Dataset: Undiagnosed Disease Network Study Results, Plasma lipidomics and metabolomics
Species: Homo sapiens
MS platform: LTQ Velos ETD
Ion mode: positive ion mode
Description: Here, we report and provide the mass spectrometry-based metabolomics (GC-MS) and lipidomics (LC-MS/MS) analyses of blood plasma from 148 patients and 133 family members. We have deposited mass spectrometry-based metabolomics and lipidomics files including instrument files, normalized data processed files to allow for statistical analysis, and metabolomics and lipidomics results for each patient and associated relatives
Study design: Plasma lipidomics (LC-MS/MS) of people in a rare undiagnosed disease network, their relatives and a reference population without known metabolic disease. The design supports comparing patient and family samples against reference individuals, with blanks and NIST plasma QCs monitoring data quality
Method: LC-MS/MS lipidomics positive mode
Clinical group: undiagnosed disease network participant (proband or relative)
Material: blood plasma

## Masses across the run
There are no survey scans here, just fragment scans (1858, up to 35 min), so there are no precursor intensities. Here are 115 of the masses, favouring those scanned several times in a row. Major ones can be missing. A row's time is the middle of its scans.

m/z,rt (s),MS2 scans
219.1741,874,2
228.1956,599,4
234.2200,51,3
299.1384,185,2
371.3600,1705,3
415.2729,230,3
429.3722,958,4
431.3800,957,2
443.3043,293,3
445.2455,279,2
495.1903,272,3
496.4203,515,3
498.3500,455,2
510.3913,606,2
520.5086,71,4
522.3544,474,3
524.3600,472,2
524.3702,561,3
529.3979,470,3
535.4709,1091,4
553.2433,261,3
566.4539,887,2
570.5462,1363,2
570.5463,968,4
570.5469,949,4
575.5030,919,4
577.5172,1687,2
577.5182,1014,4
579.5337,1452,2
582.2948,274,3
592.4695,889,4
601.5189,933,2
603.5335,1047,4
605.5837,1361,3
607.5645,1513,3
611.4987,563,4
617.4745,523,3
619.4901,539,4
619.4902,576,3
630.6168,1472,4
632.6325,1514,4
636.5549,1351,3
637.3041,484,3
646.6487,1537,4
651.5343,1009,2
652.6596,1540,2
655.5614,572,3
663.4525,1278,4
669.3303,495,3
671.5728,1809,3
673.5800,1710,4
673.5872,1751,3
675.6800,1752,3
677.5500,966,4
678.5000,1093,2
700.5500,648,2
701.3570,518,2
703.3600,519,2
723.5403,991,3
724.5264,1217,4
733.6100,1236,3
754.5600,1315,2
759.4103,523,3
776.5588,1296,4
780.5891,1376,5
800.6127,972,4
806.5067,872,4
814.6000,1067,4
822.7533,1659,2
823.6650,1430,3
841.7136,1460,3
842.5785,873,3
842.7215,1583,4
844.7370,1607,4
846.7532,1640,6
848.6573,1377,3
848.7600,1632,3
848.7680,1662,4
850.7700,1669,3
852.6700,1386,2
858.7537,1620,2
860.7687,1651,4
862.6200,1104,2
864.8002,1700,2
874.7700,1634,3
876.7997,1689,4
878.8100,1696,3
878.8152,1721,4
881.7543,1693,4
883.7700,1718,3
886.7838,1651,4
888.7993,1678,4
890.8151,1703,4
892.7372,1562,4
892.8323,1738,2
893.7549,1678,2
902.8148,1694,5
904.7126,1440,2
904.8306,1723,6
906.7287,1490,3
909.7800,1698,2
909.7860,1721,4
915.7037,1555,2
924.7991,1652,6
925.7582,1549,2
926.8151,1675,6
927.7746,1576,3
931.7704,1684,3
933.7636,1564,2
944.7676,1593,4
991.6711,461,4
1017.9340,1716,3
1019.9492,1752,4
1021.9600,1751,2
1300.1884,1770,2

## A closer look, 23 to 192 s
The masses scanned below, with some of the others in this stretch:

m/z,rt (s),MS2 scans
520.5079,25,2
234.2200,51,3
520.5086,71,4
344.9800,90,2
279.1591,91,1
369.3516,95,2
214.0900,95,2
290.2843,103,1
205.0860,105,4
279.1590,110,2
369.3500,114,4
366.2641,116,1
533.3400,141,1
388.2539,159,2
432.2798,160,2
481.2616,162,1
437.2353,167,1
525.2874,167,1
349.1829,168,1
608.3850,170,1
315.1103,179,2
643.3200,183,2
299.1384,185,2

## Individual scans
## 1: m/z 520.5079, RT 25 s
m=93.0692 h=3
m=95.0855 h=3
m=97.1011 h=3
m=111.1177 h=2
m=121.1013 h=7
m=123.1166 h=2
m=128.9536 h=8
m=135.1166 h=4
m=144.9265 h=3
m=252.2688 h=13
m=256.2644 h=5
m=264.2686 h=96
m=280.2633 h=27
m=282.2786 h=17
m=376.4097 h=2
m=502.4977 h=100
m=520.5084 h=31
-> Fragments are those of a ceramide. Mass fits Cer 18:1;O2/16:0, C34H67NO3, as [M+H-H2O]+.

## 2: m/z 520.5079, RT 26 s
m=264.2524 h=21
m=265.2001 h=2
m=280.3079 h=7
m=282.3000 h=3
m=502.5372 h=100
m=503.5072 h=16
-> Composition C34H66NO2+; not identified further. This scan alone may not settle the call. Some main peaks are unassigned, so the spectrum may be mixed.

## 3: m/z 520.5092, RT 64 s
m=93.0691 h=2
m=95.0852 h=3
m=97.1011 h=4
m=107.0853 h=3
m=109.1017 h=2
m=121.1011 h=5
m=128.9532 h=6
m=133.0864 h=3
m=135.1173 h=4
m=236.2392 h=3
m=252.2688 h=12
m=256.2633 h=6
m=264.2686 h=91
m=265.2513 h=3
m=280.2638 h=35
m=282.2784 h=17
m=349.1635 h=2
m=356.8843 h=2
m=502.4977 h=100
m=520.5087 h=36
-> The fragments point to ceramide: Cer 18:1;O2/16:0, C34H67NO3, [M+H-H2O]+. Double-bond positions are not determined.

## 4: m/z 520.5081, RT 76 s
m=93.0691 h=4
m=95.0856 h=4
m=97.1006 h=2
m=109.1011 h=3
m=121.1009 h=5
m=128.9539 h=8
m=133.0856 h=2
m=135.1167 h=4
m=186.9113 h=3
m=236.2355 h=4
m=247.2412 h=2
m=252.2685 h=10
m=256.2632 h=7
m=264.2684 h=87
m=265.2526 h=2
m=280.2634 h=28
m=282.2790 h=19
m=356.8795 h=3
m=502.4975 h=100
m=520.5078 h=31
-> Level 3: Cer 18:1;O2/16:0 | C34H67NO3 | [M+H-H2O]+.

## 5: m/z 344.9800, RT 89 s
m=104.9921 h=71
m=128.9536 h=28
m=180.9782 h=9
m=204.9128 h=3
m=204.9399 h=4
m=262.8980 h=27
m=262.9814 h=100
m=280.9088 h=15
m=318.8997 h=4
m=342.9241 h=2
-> Reads as inorganic or metal-containing ion. (p = 0.80)

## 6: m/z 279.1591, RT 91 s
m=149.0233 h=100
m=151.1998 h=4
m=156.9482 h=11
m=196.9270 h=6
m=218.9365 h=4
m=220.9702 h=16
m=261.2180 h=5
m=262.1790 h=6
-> C16H23O4+; most likely C16H22O4 as [M+H]+. No structure assigned. (p = 0.96) Likely class: Benzene and substituted derivatives.

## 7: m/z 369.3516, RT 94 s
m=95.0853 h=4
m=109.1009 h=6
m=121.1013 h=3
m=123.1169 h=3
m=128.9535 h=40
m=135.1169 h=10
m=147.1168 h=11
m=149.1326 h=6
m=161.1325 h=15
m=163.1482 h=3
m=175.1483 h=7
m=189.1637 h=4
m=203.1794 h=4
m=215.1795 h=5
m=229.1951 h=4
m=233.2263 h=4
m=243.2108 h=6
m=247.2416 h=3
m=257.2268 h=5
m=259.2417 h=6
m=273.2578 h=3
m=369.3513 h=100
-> Tentatively Cholesterol, CC(C)CCCC(C)C1CCC2C3CC=C4CC(O)CCC4(C)C3CCC12C (C27H46O, [M+H-H2O]+). (p = 0.59). Likely class: Steroids and steroid derivatives.
Structure candidates for C27H46O [M+H-H2O]+, most likely first:
- Cholesterol, CC(C)CCCC(C)C1CCC2C3CC=C4CC(O)CCC4(C)C3CCC12C 0.59
- not listed 0.41

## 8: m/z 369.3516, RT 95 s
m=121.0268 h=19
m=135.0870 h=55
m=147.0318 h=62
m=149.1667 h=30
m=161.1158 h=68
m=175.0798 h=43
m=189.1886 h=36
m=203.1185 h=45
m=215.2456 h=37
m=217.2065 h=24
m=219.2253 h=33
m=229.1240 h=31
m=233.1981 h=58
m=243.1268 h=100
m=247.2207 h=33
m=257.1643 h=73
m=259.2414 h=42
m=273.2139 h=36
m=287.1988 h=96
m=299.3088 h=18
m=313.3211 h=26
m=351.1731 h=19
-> Composition C27H45+; not identified further. This scan alone may not settle the call. Some main peaks are unassigned, so the spectrum may be mixed.

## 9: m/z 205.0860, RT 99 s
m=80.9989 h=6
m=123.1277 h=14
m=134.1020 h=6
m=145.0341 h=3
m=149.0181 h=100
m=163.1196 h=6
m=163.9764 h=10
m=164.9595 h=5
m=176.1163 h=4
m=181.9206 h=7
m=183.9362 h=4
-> Reads as inorganic or metal-containing ion. This scan alone may not settle the call. (p = 0.78)

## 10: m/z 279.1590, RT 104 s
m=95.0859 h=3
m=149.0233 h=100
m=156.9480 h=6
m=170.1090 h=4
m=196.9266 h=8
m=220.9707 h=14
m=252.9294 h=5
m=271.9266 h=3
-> C16H23O4+; most likely C16H22O4 as [M+H]+. No structure assigned. (p = 0.96) Likely class: Benzene and substituted derivatives.

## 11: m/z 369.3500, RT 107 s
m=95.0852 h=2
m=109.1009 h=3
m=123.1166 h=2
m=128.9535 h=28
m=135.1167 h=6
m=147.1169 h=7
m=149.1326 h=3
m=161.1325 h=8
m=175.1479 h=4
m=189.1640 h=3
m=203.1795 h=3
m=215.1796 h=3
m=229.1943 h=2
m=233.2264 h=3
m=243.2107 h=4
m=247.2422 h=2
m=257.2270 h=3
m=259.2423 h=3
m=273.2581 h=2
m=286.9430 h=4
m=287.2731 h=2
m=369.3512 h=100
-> Tentatively Cholesterol, CC(C)CCCC(C)C1CCC2C3CC=C4CC(O)CCC4(C)C3CCC12C (C27H46O, [M+H-H2O]+). (p = 0.59).
Structure candidates for C27H46O [M+H-H2O]+, most likely first:
- Cholesterol, CC(C)CCCC(C)C1CCC2C3CC=C4CC(O)CCC4(C)C3CCC12C 0.59
- not listed 0.41

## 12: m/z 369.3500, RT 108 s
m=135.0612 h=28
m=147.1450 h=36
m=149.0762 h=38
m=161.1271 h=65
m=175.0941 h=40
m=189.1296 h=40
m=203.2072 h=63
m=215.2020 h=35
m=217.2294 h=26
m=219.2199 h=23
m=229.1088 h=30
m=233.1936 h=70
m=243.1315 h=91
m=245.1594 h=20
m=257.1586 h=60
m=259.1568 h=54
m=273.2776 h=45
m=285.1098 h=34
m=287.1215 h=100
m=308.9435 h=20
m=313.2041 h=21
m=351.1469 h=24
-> Composition C27H45+; not identified further. This scan alone may not settle the call. Some main peaks are unassigned, so the spectrum may be mixed.

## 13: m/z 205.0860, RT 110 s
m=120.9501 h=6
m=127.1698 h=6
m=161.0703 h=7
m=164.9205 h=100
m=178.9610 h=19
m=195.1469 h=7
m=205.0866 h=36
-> Reads as inorganic or metal-containing ion. This scan alone may not settle the call. (p = 0.78)

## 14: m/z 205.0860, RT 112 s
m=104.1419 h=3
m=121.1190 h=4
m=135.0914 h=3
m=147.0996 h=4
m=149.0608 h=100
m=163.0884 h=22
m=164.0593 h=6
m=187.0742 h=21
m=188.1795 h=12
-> Best ion formula, uncertain: C12H13O3+. This scan alone may not settle the call.

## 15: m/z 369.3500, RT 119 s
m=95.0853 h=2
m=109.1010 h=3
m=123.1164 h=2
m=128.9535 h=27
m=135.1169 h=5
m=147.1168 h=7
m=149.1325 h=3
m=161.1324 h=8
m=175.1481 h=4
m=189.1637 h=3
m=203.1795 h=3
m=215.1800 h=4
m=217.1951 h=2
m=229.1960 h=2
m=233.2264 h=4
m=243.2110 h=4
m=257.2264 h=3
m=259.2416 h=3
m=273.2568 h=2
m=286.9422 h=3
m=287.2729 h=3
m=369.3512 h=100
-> Tentatively Cholesterol, CC(C)CCCC(C)C1CCC2C3CC=C4CC(O)CCC4(C)C3CCC12C (C27H46O, [M+H-H2O]+). (p = 0.58). Likely class: Steroids and steroid derivatives.
Structure candidates for C27H46O [M+H-H2O]+, most likely first:
- Cholesterol, CC(C)CCCC(C)C1CCC2C3CC=C4CC(O)CCC4(C)C3CCC12C 0.58
- not listed 0.42

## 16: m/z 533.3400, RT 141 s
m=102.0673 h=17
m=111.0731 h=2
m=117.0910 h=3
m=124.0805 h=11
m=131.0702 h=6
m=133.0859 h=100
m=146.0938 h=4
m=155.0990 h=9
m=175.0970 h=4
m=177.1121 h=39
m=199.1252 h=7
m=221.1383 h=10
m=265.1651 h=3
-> Small ions: 133.0859 C6H13O3+, 131.0702 C6H11O3+. Often a marker: 133.0859 (polyethylene glycol unit); isomers are possible.

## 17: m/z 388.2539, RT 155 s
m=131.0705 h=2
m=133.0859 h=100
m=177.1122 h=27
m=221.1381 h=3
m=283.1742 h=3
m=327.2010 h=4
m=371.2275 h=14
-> Best structure, with high confidence: Octaethylene glycol, OCCOCCOCCOCCOCCOCCOCCOCCO (C16H34O9, [M+NH4]+). (p = 0.92). Likely class: Organooxygen compounds.
Structure candidates for C16H34O9 [M+NH4]+, most likely first:
- Octaethylene glycol, OCCOCCOCCOCCOCCOCCOCCOCCO 0.92
- not listed 0.08

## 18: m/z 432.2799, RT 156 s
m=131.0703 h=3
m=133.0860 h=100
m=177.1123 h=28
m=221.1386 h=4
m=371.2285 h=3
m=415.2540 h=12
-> Best structure, with high confidence: Nonaethylene glycol, OCCOCCOCCOCCOCCOCCOCCOCCOCCO (C18H38O10, [M+NH4]+). (p = 0.92).
Structure candidates for C18H38O10 [M+NH4]+, most likely first:
- Nonaethylene glycol, OCCOCCOCCOCCOCCOCCOCCOCCOCCO 0.92
- not listed 0.08

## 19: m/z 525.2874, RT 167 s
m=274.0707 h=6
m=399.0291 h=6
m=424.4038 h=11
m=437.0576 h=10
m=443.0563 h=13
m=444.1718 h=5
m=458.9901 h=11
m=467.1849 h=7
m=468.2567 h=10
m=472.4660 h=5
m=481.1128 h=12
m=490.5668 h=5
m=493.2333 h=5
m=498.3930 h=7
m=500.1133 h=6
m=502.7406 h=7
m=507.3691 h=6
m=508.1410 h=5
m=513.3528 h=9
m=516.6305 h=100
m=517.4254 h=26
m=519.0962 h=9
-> Composition C22H46NaO12+; not identified further. This ion alone may not settle the call.

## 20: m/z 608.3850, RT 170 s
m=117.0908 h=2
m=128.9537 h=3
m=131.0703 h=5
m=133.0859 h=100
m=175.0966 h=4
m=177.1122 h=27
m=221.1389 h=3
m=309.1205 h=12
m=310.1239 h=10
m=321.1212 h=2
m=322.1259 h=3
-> Best structure, with high confidence: HO-PEG13-OH, OCCOCCOCCOCCOCCOCCOCCOCCOCCOCCOCCOCCOCCO (C26H54O14, [M+NH4]+). (p = 0.91). Likely class: Organooxygen compounds.
Structure candidates for C26H54O14 [M+NH4]+, most likely first:
- HO-PEG13-OH, OCCOCCOCCOCCOCCOCCOCCOCCOCCOCCOCCOCCOCCO 0.91
- not listed 0.09

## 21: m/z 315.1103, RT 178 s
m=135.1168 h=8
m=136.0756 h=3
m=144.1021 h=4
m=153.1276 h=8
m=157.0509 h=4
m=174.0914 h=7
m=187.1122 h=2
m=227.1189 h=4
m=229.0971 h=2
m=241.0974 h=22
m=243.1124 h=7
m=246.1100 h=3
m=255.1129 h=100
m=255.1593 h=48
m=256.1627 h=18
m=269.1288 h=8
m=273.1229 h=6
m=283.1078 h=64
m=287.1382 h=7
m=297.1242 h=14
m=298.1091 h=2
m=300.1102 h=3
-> Small ions: 153.1276 C10H17O+, 135.1168 C10H15+.

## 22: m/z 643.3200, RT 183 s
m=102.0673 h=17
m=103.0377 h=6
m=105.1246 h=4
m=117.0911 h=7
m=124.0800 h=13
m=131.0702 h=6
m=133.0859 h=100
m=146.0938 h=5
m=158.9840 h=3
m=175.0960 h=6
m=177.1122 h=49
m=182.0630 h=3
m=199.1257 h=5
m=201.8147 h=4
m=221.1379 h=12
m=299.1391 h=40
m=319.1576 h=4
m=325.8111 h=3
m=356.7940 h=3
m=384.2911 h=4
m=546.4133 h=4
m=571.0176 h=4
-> Small ions: 133.0859 C6H13O3+, 131.0702 C6H11O3+, 117.0911 C6H13O2+. Often a marker: 133.0859 (polyethylene glycol unit); isomers are possible.

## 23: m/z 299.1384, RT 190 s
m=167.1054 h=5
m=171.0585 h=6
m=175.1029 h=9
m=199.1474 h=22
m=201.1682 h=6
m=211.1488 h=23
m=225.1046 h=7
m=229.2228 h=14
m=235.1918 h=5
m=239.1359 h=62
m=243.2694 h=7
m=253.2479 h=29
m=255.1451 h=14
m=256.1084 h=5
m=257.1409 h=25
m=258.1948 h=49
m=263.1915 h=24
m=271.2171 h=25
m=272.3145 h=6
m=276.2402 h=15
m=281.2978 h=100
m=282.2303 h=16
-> Best ion formula, uncertain: C17H19N2O3+. This scan alone may not settle the call. Some main peaks are unassigned, so the spectrum may be mixed.

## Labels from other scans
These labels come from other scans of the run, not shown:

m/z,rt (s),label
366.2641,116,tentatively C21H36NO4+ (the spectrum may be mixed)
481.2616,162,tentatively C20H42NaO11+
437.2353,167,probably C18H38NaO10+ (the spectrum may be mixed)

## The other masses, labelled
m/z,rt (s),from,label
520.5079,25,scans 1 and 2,"Cer 18:1;O2/16:0, C34H67NO3 [M+H-H2O]+"
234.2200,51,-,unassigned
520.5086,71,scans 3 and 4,"Cer 18:1;O2/16:0, C34H67NO3 [M+H-H2O]+"
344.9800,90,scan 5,probably an inorganic or metal-containing ion
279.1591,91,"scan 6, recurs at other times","probably C16H22O4 [M+H]+ (perhaps background, or a peak's tail)"
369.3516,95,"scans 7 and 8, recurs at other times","tentatively Cholesterol, C27H46O [M+H-H2O]+ (perhaps background, or a peak's tail)"
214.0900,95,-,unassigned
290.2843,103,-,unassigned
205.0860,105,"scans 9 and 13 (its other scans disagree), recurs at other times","probably an inorganic or metal-containing ion (perhaps background, or a peak's tail)"
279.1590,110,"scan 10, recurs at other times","probably C16H22O4 [M+H]+ (perhaps background, or a peak's tail)"
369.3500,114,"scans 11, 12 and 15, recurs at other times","tentatively Cholesterol, C27H46O [M+H-H2O]+ (perhaps background, or a peak's tail)"
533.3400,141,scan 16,unassigned
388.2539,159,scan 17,"Octaethylene glycol, C16H34O9 [M+NH4]+, usually a lab contaminant"
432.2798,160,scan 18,"Nonaethylene glycol, C18H38O10 [M+NH4]+, usually a lab contaminant"
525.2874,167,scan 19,probably C22H46NaO12+
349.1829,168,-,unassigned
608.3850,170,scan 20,"HO-PEG13-OH, C26H54O14 [M+NH4]+, usually a lab contaminant"
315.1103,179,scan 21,unassigned
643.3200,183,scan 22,unassigned
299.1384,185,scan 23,tentatively C17H19N2O3+ (the spectrum may be mixed)